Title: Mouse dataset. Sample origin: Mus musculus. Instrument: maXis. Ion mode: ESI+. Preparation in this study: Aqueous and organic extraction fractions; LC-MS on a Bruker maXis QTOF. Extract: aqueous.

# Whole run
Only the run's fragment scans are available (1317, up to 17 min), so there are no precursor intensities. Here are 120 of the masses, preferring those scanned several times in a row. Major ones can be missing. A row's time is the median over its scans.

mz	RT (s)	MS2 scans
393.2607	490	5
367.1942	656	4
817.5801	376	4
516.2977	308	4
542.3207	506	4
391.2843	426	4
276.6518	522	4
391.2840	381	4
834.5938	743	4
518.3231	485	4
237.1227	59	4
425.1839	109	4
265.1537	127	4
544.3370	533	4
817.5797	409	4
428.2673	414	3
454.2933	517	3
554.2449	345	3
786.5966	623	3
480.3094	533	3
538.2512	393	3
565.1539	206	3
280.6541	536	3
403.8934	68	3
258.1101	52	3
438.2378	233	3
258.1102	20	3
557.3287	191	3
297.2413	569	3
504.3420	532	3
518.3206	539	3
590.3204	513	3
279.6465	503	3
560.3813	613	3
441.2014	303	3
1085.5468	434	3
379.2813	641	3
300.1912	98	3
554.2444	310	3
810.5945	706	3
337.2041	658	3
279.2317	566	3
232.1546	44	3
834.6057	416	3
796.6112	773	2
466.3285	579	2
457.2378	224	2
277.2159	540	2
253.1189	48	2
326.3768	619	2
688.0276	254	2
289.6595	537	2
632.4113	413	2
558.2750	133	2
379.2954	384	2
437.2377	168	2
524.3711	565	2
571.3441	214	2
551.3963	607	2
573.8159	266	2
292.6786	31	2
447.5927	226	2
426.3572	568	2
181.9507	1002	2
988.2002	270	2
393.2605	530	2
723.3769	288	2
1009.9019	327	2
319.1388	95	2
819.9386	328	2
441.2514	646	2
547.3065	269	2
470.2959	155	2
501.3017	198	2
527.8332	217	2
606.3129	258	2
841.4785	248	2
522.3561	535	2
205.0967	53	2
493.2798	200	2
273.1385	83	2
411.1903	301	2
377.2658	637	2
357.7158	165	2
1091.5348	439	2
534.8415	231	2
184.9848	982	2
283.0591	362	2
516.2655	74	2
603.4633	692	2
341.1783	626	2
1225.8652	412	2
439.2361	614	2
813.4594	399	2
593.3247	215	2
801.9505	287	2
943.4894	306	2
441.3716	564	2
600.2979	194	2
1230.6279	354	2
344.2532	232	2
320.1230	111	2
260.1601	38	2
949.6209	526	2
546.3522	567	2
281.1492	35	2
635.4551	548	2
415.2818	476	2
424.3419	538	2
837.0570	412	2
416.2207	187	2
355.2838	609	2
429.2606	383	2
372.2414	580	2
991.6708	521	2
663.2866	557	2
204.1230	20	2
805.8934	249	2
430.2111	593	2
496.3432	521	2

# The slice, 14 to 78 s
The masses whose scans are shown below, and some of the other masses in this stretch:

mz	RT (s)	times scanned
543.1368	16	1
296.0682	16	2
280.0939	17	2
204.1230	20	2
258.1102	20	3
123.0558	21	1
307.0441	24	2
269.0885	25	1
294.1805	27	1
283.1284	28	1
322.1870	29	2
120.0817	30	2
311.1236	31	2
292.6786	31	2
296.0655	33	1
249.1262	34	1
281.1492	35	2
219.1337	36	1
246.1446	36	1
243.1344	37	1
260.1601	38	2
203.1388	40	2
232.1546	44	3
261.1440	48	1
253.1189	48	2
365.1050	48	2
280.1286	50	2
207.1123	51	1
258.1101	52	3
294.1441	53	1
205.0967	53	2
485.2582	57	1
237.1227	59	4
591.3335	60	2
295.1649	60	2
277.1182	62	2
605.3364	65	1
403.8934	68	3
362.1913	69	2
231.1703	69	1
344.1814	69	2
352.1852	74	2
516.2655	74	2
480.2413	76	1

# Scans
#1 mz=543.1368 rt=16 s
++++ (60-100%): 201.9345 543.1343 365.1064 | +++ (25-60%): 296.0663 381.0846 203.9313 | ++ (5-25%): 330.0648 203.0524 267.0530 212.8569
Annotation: Losses from the precursor: C6H10O5 to 381.0846.

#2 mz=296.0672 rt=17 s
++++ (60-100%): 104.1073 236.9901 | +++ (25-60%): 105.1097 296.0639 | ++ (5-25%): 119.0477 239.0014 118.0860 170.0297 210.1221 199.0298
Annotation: No annotation.

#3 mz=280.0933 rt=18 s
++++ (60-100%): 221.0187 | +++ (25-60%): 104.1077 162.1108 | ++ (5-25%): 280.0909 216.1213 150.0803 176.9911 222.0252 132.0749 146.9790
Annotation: [M+Na]+ of C8H20NO6P; a weak lead is Glycero-3-phosphocholine, C[N+](C)(C)CCOP(=O)([O-])OCC(O)CO or something close to it.
Peak formulas, by exact mass:
  104.1077 = C5H14NO+
  176.9911 = C3H7NaO5P+
  221.0187 = C5H11NaO6P+ (loss of C3H9N)
  280.0909 = precursor
Ranked candidates for C8H20NO6P [M+Na]+:
  Glycero-3-phosphocholine, C[N+](C)(C)CCOP(=O)([O-])OCC(O)CO: 0.38
  beta-glycerylphosphocholine, C[N+](C)(C)CCOP(=O)([O-])OC(CO)CO: 0.04
  something else: 0.58

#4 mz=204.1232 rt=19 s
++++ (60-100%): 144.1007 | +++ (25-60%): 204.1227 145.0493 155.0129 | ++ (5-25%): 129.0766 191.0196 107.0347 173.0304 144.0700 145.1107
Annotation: Best ion formula, uncertain: C9H18NO4+. Some main peaks are unassigned, so the spectrum may be mixed.

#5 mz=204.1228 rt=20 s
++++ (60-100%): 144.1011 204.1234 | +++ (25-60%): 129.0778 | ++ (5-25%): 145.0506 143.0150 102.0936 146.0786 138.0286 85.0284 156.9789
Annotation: Ion formula C9H18NO4+; adduct and structure open. Likely class: Carboxylic acids and derivatives.
Peak formulas, by exact mass:
  85.0284 = C4H5O2+
  144.1011 = C7H14NO2+ (loss of C2H4O2)
  204.1234 = precursor

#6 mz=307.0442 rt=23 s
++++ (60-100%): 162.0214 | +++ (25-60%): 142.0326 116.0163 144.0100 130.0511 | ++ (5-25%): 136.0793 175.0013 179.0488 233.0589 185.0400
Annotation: Losses from the precursor: C5H8O4 to 175.0013.

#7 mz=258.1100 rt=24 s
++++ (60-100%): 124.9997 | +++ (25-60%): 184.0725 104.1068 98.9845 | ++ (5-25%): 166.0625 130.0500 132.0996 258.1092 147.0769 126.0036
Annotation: Elutes with scan 3, and together they fit one molecule, C8H20NO6P, as [M+Na]+ there and [M+H]+ here. That would make the ion C8H21NO6P+.
Peak formulas, by exact mass:
  98.9845 = H4O4P+
  104.1068 = C5H14NO+
  124.9997 = C2H6O4P+
  130.0500 = C5H8NO3+
  166.0625 = C5H13NO3P+ (loss of C3H8O3)
  184.0725 = C5H15NO4P+ (loss of C3H6O2)
  258.1092 = precursor

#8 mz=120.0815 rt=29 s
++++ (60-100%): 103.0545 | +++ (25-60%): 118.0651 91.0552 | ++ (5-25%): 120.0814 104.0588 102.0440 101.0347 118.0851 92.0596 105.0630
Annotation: Losses from the precursor: NH3 to 103.0545. By mass alone: 118.0651 C8H8N+, 103.0545 C8H7+.

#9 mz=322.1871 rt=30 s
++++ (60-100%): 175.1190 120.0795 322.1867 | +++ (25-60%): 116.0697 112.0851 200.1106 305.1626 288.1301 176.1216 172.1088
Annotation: Likely formula C15H23N5O3 ([M+H]+, ion C15H24N5O3+).

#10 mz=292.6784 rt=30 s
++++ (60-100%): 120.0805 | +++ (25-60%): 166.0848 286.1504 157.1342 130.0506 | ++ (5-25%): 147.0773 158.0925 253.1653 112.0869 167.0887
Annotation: Not annotated.

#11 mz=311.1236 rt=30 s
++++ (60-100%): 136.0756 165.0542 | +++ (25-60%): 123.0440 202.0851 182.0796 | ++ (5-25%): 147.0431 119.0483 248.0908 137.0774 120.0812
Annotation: Level 3: C14H18N2O6 | [M+H]+ | Glutamyltyrosine or isomer | C(CC(=O)NC(Cc1ccc(O)cc1)C(=O)O)C(N)C(=O)O. (Carboxylic acids and derivatives).
Peak formulas, by exact mass:
  119.0483 = C8H7O+
  123.0440 = C7H7O2+
  136.0756 = C8H10NO+
  147.0431 = C9H7O2+
  165.0542 = C9H9O3+
  202.0851 = C12H12NO2+
  248.0908 = C13H14NO4+ (loss of CH5NO2)

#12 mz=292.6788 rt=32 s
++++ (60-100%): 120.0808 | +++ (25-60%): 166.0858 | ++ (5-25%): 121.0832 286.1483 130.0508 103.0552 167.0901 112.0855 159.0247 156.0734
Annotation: Not annotated.

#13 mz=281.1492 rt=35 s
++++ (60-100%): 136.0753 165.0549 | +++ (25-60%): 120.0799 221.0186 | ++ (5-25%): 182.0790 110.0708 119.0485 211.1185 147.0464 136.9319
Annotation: Likely formula C14H20N2O4 ([M+H]+, ion C14H21N2O4+). Likely class: Carboxylic acids and derivatives.
Peak formulas, by exact mass:
  119.0485 = C8H7O+
  136.0753 = C8H10NO+
  165.0549 = C9H9O3+
Ranked candidates for C14H20N2O4 [M+H]+:
  Val-Tyr, CC(C)C(N)C(=O)NC(Cc1ccc(O)cc1)C(=O)O: 0.26
  2-(5-aminopentanoylamino)-3-(4-hydroxyphenyl)propanoic acid, NCCCCC(=O)NC(Cc1ccc(O)cc1)C(=O)O: 0.09
  2-(3-aminopentanoylamino)-3-(4-hydroxyphenyl)propanoic acid, CCC(N)CC(=O)NC(Cc1ccc(O)cc1)C(=O)O: 0.04
  something else: 0.61

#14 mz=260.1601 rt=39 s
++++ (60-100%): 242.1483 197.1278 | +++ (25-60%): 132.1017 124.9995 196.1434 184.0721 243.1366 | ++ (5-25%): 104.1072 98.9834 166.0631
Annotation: Best formula C11H21N3O4 as [M+H]+; not identified further.
Peak formulas, by exact mass:
  104.1072 = C5H14NO+
  132.1017 = C6H14NO2+
  166.0631 = C9H10O3+•
  196.1434 = C10H18N3O+ (loss of CH2O2 + H2O)
  197.1278 = C10H17N2O2+ (loss of CH5NO2)
  242.1483 = C11H20N3O3+ (loss of H2O)

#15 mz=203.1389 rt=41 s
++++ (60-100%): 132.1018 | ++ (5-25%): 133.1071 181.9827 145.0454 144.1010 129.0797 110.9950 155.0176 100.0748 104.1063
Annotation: Likely formula C9H18N2O3 ([M+H]+, ion C9H19N2O3+). Likely class: Carboxylic acids and derivatives.
Peak formulas, by exact mass:
  100.0748 = C5H10NO+
  104.1063 = C5H14NO+ (loss of C4H5NO2)
  132.1018 = C6H14NO2+ (loss of C3H5NO)
  144.1010 = C7H14NO2+ (loss of C2H5NO)

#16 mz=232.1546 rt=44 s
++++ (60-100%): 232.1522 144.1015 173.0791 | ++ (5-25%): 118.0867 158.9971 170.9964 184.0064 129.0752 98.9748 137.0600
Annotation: Best ion formula, uncertain: C11H22NO4+.

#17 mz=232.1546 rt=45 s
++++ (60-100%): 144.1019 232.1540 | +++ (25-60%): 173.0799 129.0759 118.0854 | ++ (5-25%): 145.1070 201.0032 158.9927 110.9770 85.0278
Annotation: Best ion formula, uncertain: C11H22NO4+.
Peak formulas, by exact mass:
  85.0278 = C4H5O2+
  118.0854 = C5H12NO2+
  144.1019 = C7H14NO2+ (loss of C4H8O2)
  173.0799 = C8H13O4+ (loss of C3H9N)
  232.1540 = precursor

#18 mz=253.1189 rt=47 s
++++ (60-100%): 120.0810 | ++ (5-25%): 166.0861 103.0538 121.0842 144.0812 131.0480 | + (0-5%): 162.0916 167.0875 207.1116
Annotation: [M+H]+ of C12H16N2O4; a weak lead is Ser-phe, NC(CO)C(=O)NC(Cc1ccccc1)C(=O)O or something close to it. Likely class: Carboxylic acids and derivatives.
Peak formulas, by exact mass:
  103.0538 = C8H7+
  131.0480 = C9H7O+
  144.0812 = C10H10N+
  166.0861 = C9H12NO2+ (loss of C3H5NO2)

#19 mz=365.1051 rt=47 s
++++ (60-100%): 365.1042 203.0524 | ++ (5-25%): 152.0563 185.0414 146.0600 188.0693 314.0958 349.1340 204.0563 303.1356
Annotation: Best ion formula, uncertain: C12H22NaO11+. Likely class: Organooxygen compounds.
Peak formulas, by exact mass:
  185.0414 = C6H10NaO5+
  203.0524 = C6H12NaO6+
  365.1042 = precursor

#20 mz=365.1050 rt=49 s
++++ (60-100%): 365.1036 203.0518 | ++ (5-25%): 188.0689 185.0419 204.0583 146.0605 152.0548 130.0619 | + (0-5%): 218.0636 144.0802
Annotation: Ion formula C12H22NaO11+; adduct and structure open. Likely class: Organooxygen compounds.
Peak formulas, by exact mass:
  185.0419 = C6H10NaO5+
  203.0518 = C6H12NaO6+
  365.1036 = precursor

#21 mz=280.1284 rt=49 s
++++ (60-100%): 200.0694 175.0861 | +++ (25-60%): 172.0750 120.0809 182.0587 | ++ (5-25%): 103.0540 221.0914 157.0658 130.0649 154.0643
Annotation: Level 3: C13H17N3O4 | [M+H]+ | asparaginyl-phenylalanine or isomer | C(=O)(NC(Cc1ccccc1)C(=O)O)C(N)CC(N)=O. Belongs to Organic acids and derivatives > Carboxylic acids and derivatives.
Peak formulas, by exact mass:
  103.0540 = C8H7+
  130.0649 = C9H8N+
  172.0750 = C11H10NO+
  175.0861 = C10H11N2O+
  182.0587 = C12H8NO+
  200.0694 = C12H10NO2+
  221.0914 = C11H13N2O3+ (loss of C2H5NO)

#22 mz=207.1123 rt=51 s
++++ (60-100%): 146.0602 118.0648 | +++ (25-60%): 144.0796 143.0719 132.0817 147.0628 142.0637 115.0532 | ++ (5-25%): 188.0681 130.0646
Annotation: Ion formula C11H15N2O2+; adduct and structure open.
Peak formulas, by exact mass:
  115.0532 = C9H7+ (loss of C2H8N2O2)
  118.0648 = C8H8N+ (loss of C3H7NO2)
  130.0646 = C9H8N+ (loss of C2H7NO2)
  143.0719 = C10H9N+•
  144.0796 = C10H10N+ (loss of CH5NO2)
  146.0602 = C9H8NO+ (loss of C2H7NO)

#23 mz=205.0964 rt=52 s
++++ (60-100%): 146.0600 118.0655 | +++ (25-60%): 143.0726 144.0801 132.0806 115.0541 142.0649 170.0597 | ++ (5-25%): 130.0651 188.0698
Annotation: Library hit: Tryptophan; C11H12N2O2; [M+H]+; NC(Cc1c[nH]c2ccccc12)C(=O)O. Belongs to Organoheterocyclic compounds > Indoles and derivatives.
Peak formulas, by exact mass:
  115.0541 = C9H7+ (loss of C2H6N2O2)
  118.0655 = C8H8N+ (*c1c[nH]c2ccccc12)
  130.0651 = C9H8N+ indolylmethyl (quinolinium)
  132.0806 = C9H10N+ (*Cc1c[nH]c2ccccc12)
  142.0649 = C10H8N+ (loss of CH5NO2)
  143.0726 = C10H9N+•
  144.0801 = C10H10N+ (loss of CH3NO2)
  146.0600 = C9H8NO+ (loss of C2H5NO)
  170.0597 = C11H8NO+ (loss of H2O + NH3)
  188.0698 = C11H10NO2+ (loss of NH3)

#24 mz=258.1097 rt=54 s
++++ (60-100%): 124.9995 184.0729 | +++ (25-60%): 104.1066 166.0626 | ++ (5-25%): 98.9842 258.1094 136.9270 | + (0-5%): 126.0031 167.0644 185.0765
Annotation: Level 3: C8H20NO6P | [M+H]+ | Glycero-3-phosphocholine or isomer | C[N+](C)(C)CCOP(=O)([O-])OCC(O)CO. (Glycerophospholipids).
Peak formulas, by exact mass:
  98.9842 = H4O4P+
  104.1066 = C5H14NO+
  124.9995 = C2H6O4P+
  166.0626 = C5H13NO3P+ (loss of C3H8O3)
  184.0729 = C5H15NO4P+ (loss of C3H6O2)
  258.1094 = precursor

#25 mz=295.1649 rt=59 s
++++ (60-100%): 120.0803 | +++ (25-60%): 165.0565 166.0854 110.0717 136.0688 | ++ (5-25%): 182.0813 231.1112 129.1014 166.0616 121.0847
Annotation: Tentative formulas, best first: C15H23N2O4+, score 0.47.

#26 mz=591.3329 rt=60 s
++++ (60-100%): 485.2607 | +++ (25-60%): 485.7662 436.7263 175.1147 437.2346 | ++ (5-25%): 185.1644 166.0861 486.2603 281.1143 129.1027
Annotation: Unassigned.

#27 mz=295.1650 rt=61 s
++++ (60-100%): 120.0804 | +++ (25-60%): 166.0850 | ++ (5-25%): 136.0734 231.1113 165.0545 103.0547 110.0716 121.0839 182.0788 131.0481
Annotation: Best ion formula, uncertain: C15H23N2O4+. Likely class: Carboxylic acids and derivatives.
Peak formulas, by exact mass:
  103.0547 = C8H7+
  131.0481 = C9H7O+
  165.0545 = C9H9O3+
  166.0850 = C9H12NO2+
  231.1113 = C13H15N2O2+
Ranked candidates for C15H22N2O4 [M+H]+:
  H-Leu-Tyr-OH, CC(C)CC(N)C(=O)NC(Cc1ccc(O)cc1)C(=O)O: 0.07
  2-(6-aminohexanoylamino)-3-(4-hydroxyphenyl)propanoic acid, NCCCCCC(=O)NC(Cc1ccc(O)cc1)C(=O)O: 0.06
  something else: 0.87

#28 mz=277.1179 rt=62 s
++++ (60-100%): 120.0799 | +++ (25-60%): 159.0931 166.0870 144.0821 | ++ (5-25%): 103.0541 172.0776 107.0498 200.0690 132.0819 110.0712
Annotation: Likely formula C14H16N2O4 ([M+H]+, ion C14H17N2O4+).

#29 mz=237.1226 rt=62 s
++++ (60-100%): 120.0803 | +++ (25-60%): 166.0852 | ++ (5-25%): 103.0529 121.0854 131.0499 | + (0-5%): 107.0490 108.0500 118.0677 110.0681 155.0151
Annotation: Likely formula C12H16N2O3 ([M+H]+, ion C12H17N2O3+). Likely class: Carboxylic acids and derivatives.
Peak formulas, by exact mass:
  107.0490 = C7H7O+
  131.0499 = C9H7O+
  166.0852 = C9H12NO2+ (loss of C3H5NO)

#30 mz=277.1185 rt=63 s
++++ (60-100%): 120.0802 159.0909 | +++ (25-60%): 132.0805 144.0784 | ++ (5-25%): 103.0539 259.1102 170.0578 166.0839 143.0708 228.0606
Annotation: Likely formula C14H16N2O4 ([M+H]+, ion C14H17N2O4+).
Peak formulas, by exact mass:
  103.0539 = C8H7+
  132.0805 = C9H10N+
  143.0708 = C7H11O3+
  159.0909 = C10H11N2+
  170.0578 = C8H10O4+•

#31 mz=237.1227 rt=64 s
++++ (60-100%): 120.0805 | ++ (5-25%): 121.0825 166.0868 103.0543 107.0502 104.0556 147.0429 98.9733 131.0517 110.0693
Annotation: Likely formula C12H16N2O3 ([M+H]+, ion C12H17N2O3+). Likely class: Carboxylic acids and derivatives.
Peak formulas, by exact mass:
  103.0543 = C8H7+
  147.0429 = C9H7O2+ (loss of C3H10N2O)
  166.0868 = C9H12NO2+ (loss of C3H5NO)
Ranked candidates for C12H16N2O3 [M+H]+:
  beta-Ala-Phe, NCCC(=O)NC(Cc1ccccc1)C(=O)O: 0.23
  Ala-phe, CC(N)C(=O)NC(Cc1ccccc1)C(=O)O: 0.07
  2-(ethylcarbamoylamino)-3-phenylpropanoic acid, CCNC(=O)NC(Cc1ccccc1)C(=O)O: 0.03
  something else: 0.67

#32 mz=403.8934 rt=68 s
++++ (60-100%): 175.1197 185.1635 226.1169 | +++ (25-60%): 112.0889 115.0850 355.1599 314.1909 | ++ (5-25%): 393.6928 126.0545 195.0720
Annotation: Not annotated.

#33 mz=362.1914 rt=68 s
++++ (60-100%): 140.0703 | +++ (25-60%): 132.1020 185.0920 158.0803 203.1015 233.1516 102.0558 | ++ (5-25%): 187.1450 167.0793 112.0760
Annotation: Likely formula C15H27N3O7 ([M+H]+, ion C15H28N3O7+). A better scan would help confirm this.
Peak formulas, by exact mass:
  102.0558 = C4H8NO2+
  112.0760 = C6H10NO+
  132.1020 = C6H14NO2+
  140.0703 = C7H10NO2+
  158.0803 = C7H12NO3+
  185.0920 = C8H13N2O3+
  187.1450 = C9H19N2O2+
  203.1015 = C8H15N2O4+
  233.1516 = C13H19N3O+•

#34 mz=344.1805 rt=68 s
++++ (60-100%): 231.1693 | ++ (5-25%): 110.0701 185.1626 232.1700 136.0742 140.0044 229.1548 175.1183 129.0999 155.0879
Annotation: Ion formula C15H26N3O6+; adduct and structure open. Another ion of the same compound would help confirm this.

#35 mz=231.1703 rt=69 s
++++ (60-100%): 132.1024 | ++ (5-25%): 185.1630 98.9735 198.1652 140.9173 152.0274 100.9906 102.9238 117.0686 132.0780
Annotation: Likely formula C11H22N2O3 ([M+H]+, ion C11H23N2O3+). Some main peaks are unassigned, so the spectrum may be mixed.

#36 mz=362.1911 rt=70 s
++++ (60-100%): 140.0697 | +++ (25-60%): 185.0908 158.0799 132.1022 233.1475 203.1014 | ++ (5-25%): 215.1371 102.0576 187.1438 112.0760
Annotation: Likely formula C15H27N3O7 ([M+H]+, ion C15H28N3O7+).
Peak formulas, by exact mass:
  112.0760 = C6H10NO+
  132.1022 = C6H14NO2+
  140.0697 = C7H10NO2+
  158.0799 = C7H12NO3+
  185.0908 = C8H13N2O3+
  187.1438 = C9H19N2O2+
  203.1014 = C8H15N2O4+

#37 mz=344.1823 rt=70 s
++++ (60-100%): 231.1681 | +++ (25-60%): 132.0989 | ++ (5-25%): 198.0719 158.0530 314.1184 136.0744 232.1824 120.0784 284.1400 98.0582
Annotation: Best ion formula, uncertain: C15H26N3O6+. Another ion of the same compound would help confirm this.

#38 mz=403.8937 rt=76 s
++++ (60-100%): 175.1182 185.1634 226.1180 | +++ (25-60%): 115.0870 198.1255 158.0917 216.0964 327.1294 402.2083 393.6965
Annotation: By mass alone: 158.0917 C6H12N3O2+, 115.0870 C5H11N2O+.

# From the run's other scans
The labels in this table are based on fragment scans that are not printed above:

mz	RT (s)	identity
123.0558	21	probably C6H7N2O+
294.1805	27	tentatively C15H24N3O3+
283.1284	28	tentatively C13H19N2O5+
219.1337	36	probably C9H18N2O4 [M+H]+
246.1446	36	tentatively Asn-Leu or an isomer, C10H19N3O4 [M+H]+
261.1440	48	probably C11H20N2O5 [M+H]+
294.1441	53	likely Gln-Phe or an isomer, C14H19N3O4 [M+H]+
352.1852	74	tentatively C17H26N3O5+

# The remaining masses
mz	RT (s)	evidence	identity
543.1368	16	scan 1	unknown
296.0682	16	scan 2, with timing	probably [M+K]+ of the molecule that gives 280.0939 (tentatively Glycero-3-phosphocholine or an isomer)
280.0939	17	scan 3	tentatively Glycero-3-phosphocholine or an isomer, C8H20NO6P [M+Na]+
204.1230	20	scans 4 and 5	tentatively C9H18NO4+ (the spectrum may be mixed)
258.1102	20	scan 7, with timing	probably [M+H]+ of the molecule that gives 280.0939 (tentatively Glycero-3-phosphocholine or an isomer)
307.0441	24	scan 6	unknown
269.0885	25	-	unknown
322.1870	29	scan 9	probably C15H23N5O3 [M+H]+
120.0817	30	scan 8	unknown
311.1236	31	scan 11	tentatively Glutamyltyrosine or an isomer, C14H18N2O6 [M+H]+
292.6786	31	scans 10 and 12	unknown
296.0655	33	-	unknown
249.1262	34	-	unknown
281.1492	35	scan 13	probably C14H20N2O4 [M+H]+
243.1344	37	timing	probably [M+H-NH3]+ of the molecule that gives 260.1601 (C11H21N3O4)
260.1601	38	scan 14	probably C11H21N3O4 [M+H]+
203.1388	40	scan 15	probably C9H18N2O3 [M+H]+
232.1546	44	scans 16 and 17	tentatively C11H22NO4+
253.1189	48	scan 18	tentatively Ser-phe or an isomer, C12H16N2O4 [M+H]+
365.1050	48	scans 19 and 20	tentatively C12H22NaO11+
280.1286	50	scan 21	tentatively asparaginyl-phenylalanine or an isomer, C13H17N3O4 [M+H]+
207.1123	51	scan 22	C11H15N2O2+
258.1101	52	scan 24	tentatively Glycero-3-phosphocholine or an isomer, C8H20NO6P [M+H]+
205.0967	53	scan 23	putatively Tryptophan, C11H12N2O2 [M+H]+
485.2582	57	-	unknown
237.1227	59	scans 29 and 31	probably C12H16N2O3 [M+H]+
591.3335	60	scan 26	unknown
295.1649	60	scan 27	tentatively C15H23N2O4+
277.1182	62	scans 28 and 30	probably C14H16N2O4 [M+H]+
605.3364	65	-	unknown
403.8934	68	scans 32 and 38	unknown
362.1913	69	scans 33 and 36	probably C15H27N3O7 [M+H]+
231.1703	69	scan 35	probably C11H22N2O3 [M+H]+ (the spectrum may be mixed)
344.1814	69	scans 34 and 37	probably C15H26N3O6+
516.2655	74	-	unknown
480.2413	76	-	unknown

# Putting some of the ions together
- At 17 s, 3 masses probably come from one molecule, tentatively Glycero-3-phosphocholine or an isomer (C8H20NO6P): 280.0939 [M+Na]+, 258.1102 [M+H]+ and 296.0682 [M+K]+.
- At 38 s, 2 masses probably come from one molecule, C11H21N3O4: 260.1601 [M+H]+ and 243.1344 [M+H-NH3]+.